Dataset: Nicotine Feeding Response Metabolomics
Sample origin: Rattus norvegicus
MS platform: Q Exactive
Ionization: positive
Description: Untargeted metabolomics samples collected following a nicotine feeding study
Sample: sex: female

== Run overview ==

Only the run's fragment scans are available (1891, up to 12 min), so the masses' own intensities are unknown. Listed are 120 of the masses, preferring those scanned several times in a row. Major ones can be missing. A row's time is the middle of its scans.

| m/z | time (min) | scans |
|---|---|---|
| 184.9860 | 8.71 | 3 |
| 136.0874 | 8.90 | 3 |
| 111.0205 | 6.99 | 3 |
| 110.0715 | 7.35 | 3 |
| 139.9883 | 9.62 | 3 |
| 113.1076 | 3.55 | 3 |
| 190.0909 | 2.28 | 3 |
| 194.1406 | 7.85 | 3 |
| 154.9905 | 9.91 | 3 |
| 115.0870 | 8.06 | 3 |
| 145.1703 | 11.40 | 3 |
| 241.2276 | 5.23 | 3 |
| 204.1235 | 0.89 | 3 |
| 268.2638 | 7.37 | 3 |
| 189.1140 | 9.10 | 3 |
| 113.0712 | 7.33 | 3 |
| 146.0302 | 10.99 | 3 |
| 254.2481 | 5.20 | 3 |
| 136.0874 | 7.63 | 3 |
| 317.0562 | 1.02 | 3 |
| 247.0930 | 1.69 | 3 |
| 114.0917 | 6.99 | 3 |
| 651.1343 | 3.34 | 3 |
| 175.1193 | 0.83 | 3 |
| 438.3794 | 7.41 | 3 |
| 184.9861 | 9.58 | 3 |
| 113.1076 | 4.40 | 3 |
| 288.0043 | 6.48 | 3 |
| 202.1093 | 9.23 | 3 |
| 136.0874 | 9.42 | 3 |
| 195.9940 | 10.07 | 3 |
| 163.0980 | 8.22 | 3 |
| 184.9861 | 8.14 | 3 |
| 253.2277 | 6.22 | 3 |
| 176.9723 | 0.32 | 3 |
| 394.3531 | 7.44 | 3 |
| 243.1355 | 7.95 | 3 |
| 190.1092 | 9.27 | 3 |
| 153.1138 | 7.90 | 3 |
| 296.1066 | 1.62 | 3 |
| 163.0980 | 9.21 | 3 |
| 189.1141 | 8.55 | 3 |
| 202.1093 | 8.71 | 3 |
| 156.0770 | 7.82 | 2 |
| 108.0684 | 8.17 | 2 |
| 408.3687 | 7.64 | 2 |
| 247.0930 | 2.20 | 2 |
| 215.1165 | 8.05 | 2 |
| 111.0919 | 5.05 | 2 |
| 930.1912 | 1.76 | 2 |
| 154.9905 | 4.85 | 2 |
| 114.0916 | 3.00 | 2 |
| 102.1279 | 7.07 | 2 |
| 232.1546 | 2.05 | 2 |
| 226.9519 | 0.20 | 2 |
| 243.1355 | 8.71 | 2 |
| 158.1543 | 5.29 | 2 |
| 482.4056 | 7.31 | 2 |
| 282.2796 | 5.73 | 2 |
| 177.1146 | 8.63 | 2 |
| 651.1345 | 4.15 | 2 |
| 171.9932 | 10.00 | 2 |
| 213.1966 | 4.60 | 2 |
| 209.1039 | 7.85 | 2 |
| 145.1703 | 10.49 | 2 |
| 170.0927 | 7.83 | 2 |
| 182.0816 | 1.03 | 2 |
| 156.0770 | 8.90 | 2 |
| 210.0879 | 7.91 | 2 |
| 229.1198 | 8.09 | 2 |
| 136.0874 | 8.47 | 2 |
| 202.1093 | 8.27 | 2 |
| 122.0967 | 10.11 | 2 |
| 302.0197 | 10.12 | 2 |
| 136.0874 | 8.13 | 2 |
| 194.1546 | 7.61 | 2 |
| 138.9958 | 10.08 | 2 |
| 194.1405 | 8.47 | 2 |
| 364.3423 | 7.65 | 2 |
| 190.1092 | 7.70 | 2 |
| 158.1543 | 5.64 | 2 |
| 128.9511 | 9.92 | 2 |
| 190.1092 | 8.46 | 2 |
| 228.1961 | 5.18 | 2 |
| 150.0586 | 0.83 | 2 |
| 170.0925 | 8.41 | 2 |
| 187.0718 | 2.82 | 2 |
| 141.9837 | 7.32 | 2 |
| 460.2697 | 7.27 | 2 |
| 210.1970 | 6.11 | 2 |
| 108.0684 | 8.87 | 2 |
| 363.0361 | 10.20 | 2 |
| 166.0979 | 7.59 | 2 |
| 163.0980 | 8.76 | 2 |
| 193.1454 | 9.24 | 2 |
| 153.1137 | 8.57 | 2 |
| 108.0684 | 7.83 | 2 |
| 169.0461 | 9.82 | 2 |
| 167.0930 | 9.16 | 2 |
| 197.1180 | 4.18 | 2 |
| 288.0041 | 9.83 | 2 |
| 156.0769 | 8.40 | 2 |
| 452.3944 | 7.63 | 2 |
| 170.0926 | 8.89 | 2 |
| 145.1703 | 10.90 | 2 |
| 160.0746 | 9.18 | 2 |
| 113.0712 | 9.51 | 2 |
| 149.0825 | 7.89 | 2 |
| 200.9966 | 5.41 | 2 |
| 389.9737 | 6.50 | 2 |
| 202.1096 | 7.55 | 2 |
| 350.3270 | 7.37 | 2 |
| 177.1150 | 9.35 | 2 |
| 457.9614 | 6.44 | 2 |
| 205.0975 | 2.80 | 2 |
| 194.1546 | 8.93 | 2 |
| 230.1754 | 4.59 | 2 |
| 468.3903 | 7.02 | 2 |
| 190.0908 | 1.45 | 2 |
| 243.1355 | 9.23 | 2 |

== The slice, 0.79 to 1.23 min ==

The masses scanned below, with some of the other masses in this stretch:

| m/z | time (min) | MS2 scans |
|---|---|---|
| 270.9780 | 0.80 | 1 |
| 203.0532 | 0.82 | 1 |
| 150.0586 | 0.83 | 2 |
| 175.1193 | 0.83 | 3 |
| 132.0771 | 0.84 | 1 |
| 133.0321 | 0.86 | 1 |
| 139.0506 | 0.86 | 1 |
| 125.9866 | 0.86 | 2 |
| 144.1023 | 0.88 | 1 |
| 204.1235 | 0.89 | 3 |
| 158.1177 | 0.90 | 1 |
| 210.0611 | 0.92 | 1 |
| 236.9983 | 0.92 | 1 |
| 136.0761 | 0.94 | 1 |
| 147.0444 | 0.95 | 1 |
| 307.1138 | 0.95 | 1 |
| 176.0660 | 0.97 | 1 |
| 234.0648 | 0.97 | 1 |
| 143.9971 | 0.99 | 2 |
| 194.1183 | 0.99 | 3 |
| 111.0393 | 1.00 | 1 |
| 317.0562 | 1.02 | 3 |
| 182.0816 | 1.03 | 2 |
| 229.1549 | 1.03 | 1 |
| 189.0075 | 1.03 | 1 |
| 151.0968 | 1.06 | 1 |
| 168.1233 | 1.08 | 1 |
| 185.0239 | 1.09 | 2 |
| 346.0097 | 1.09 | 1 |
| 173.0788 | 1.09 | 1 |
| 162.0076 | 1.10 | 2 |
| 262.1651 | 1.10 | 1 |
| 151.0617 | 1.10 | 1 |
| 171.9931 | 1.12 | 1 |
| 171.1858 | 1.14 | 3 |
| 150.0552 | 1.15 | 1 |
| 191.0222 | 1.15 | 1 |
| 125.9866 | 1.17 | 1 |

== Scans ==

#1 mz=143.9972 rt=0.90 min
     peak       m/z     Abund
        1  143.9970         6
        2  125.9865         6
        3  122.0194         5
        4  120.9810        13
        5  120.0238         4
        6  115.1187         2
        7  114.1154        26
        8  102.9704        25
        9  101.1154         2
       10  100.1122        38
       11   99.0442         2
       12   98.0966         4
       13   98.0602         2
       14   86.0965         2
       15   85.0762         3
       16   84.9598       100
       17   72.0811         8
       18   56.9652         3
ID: Likely calcium adduct ion: CaC4H5N2Na+. A better scan would help confirm this. Estimated probability 0.78.

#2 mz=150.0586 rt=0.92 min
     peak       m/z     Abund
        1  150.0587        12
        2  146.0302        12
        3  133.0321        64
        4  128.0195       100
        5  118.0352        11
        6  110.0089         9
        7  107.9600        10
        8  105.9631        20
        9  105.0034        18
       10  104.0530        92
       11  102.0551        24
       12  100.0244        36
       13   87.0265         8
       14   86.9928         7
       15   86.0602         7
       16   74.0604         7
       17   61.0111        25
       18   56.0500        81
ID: Methionine, CSCCC(N)C(=O)O; C5H11NO2S, [M+H]+. No standard was run. Estimated probability 0.91.
Chance of each structure for C5H11NO2S [M+H]+: 91% Methionine, CSCCC(N)C(=O)O | 9% none of these
Peak formulas, by exact mass: 150.0587 = precursor | 133.0321 = C5H9O2S+ | 104.0530 = C4H10NS+ | 102.0551 = C4H8NO2+ | 87.0265 = C4H7S+ | 86.0602 = C4H8NO+ | 74.0604 = C3H8NO+ | 61.0111 = C2H5S+ | 56.0500 = C3H6N+

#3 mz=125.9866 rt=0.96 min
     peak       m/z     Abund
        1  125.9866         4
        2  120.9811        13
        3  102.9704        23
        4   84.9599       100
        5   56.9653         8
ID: Likely calcium adduct ion: CaC3H4NO2+. Estimated probability 0.65.

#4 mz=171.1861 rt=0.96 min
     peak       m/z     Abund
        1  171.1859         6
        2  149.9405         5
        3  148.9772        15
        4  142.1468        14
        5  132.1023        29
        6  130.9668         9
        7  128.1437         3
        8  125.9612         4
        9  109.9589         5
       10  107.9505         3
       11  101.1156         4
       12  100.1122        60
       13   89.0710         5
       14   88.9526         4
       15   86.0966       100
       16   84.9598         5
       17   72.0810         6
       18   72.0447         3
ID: Best ion formula, uncertain: C10H23N2+. Estimated probability 0.89.
Peak formulas, by exact mass: 171.1859 = precursor | 100.1122 = C6H14N+ | 86.0966 = C5H12N+ | 72.0810 = C4H10N+

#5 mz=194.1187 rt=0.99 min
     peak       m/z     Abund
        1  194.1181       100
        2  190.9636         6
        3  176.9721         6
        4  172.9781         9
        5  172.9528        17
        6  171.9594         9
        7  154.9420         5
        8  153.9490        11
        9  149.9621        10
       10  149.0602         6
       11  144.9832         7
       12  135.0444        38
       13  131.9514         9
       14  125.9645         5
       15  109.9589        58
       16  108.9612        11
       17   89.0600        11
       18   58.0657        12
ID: Best ion formula, uncertain: C11H16NO2+.

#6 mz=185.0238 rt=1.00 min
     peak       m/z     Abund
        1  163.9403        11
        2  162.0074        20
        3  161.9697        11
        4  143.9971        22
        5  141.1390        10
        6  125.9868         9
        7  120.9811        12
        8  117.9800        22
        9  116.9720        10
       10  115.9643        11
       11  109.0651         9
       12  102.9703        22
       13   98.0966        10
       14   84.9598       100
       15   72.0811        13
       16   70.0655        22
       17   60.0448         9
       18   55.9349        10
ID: Likely inorganic or metal-containing ion. Estimated probability 0.80.

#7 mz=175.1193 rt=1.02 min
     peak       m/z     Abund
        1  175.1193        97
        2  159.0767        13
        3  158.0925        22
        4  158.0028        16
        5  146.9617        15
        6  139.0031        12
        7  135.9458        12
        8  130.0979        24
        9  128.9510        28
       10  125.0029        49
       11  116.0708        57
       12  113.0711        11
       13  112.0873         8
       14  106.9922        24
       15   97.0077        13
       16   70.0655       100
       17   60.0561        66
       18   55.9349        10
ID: [M+H]+ of C6H14N4O2, probably Arginine, NC(N)=NCCCC(N)C(=O)O. Estimated probability 0.80.
Chance of each structure for C6H14N4O2 [M+H]+: 80% Arginine, NC(N)=NCCCC(N)C(=O)O | 20% none of these
Peak formulas, by exact mass: 175.1193 = precursor | 158.0925 = C6H12N3O2+ | 130.0979 = C5H12N3O+ | 116.0708 = C5H10NO2+ (*CCCC(N)C(=O)O) | 113.0711 = C5H9N2O+ | 112.0873 = C5H10N3+ | 70.0655 = C4H8N+

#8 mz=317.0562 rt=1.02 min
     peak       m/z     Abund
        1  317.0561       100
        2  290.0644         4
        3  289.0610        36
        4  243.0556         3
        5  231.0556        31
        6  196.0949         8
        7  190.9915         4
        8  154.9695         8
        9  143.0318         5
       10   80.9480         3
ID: Precursor loses CO to 289.0610, C3H2O3 to 231.0556.

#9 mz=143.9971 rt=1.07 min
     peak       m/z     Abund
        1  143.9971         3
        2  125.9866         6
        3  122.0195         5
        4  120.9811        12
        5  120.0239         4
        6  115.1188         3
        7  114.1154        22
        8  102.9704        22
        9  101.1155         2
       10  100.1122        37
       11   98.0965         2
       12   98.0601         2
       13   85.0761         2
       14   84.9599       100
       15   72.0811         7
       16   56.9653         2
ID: Unknown.

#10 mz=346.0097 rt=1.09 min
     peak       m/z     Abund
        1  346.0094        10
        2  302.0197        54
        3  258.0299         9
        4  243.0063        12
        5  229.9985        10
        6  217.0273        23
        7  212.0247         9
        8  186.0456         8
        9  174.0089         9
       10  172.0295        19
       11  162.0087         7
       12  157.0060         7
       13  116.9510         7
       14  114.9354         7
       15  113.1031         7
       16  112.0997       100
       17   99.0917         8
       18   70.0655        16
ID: Precursor loses CO2 to 302.0197. By mass alone: 99.0917 C5H11N2+, 70.0655 C4H8N+. Often a marker: 70.0655 (proline immonium); isomers are possible.

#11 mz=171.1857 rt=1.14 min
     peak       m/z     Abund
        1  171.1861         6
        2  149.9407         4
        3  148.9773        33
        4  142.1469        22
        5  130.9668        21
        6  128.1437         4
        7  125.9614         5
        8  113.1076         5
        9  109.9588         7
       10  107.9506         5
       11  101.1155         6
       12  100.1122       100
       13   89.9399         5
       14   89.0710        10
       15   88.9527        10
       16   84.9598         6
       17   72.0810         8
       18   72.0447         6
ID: C10H23N2+; most likely C10H22N2 as [M+H]+. No structure assigned. Estimated probability 0.86.
Chance of each structure for C10H22N2 [M+H]+: 15% N,N,N',N'-tetraethylethene-1,2-diamine, CCN(C=CN(CC)CC)CC | 85% none of these
Peak formulas, by exact mass: 171.1861 = precursor | 128.1437 = C8H18N+ | 113.1076 = C6H13N2+ | 100.1122 = C6H14N+ | 72.0810 = C4H10N+

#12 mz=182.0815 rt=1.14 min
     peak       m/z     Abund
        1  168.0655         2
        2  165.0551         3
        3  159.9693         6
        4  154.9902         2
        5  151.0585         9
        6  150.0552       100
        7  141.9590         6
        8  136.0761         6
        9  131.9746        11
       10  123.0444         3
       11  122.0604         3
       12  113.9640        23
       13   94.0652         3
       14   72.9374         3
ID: C9H12NO3+; most likely C9H11NO3 as [M+H]+. No structure assigned. Estimated probability 0.73.
Peak formulas, by exact mass: 150.0552 = C8H8NO2+ | 136.0761 = C8H10NO+

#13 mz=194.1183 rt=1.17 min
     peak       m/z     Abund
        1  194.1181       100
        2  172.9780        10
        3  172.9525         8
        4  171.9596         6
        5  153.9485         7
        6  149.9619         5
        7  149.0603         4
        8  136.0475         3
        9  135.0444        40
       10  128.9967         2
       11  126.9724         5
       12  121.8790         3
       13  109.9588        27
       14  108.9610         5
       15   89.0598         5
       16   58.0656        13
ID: Best ion formula, uncertain: C11H16NO2+.

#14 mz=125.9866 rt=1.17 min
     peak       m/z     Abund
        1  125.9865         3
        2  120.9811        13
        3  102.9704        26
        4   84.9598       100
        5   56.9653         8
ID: Likely calcium adduct ion: CaC3H4NO2+. Estimated probability 0.65.

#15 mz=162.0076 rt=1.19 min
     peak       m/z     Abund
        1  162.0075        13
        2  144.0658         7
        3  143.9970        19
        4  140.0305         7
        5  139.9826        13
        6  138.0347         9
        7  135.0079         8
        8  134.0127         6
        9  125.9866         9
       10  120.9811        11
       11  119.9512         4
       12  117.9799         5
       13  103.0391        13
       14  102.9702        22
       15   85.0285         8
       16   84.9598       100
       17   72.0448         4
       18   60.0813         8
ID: Likely metal adduct ion. Estimated probability 0.60.

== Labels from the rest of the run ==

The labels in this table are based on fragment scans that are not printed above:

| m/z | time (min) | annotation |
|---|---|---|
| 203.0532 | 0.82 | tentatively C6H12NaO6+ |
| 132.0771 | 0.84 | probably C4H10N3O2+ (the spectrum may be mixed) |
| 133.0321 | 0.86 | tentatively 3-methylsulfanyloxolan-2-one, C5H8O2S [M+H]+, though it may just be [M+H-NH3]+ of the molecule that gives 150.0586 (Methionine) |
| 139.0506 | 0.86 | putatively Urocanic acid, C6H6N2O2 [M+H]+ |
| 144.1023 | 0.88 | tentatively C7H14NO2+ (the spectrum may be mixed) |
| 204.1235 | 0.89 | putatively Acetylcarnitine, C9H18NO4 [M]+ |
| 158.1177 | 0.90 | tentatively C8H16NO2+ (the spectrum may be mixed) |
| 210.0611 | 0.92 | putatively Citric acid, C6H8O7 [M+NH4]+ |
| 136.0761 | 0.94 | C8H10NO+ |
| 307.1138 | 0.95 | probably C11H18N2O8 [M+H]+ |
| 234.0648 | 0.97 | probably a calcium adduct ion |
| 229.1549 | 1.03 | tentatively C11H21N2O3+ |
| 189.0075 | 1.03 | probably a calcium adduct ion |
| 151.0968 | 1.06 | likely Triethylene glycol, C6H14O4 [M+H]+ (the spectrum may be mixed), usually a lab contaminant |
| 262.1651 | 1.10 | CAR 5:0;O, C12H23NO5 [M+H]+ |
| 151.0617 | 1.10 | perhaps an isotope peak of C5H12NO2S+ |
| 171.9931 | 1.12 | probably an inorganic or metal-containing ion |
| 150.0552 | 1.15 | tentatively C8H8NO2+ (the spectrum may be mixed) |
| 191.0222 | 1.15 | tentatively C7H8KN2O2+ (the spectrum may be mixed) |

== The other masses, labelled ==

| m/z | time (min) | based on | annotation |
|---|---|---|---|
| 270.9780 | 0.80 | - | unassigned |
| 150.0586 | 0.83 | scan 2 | Methionine, C5H11NO2S [M+H]+ |
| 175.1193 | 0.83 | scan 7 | likely Arginine, C6H14N4O2 [M+H]+ |
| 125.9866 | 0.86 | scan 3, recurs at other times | probably a calcium adduct ion (perhaps background, or a peak's tail) |
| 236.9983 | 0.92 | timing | probably [M+2Na-H]+ of the molecule that gives 210.0611 (putatively Citric acid) |
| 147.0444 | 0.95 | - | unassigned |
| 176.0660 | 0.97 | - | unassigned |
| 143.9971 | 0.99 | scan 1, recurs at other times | probably a calcium adduct ion (perhaps background, or a peak's tail) |
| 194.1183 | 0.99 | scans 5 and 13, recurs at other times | tentatively C11H16NO2+ (perhaps background, or a peak's tail) |
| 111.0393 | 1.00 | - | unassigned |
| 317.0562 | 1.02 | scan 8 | unassigned |
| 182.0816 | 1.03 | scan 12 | probably C9H11NO3 [M+H]+ |
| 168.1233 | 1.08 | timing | probably [M+NH4]+ of the molecule that gives 151.0968 (likely Triethylene glycol), usually a lab contaminant |
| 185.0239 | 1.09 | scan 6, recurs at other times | probably an inorganic or metal-containing ion (perhaps background, or a peak's tail) |
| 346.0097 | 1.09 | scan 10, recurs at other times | unassigned (perhaps background, or a peak's tail) |
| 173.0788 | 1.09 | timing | probably [M+Na]+ of the molecule that gives 151.0968 (likely Triethylene glycol), usually a lab contaminant |
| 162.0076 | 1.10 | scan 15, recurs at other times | probably a metal adduct ion (perhaps background, or a peak's tail) |
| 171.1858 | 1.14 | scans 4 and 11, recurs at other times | probably C10H22N2 [M+H]+ (perhaps background, or a peak's tail) |
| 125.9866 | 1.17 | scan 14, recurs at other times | probably a calcium adduct ion (perhaps background, or a peak's tail) |

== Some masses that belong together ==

- At 0.92 min, 2 masses probably come from one molecule, putatively Citric acid (C6H8O7): 210.0611 [M+NH4]+ and 236.9983 [M+2Na-H]+.
- At 1.06 min, 3 masses probably come from one molecule, likely Triethylene glycol (C6H14O4), usually a lab contaminant: 151.0968 [M+H]+, 173.0788 [M+Na]+ and 168.1233 [M+NH4]+.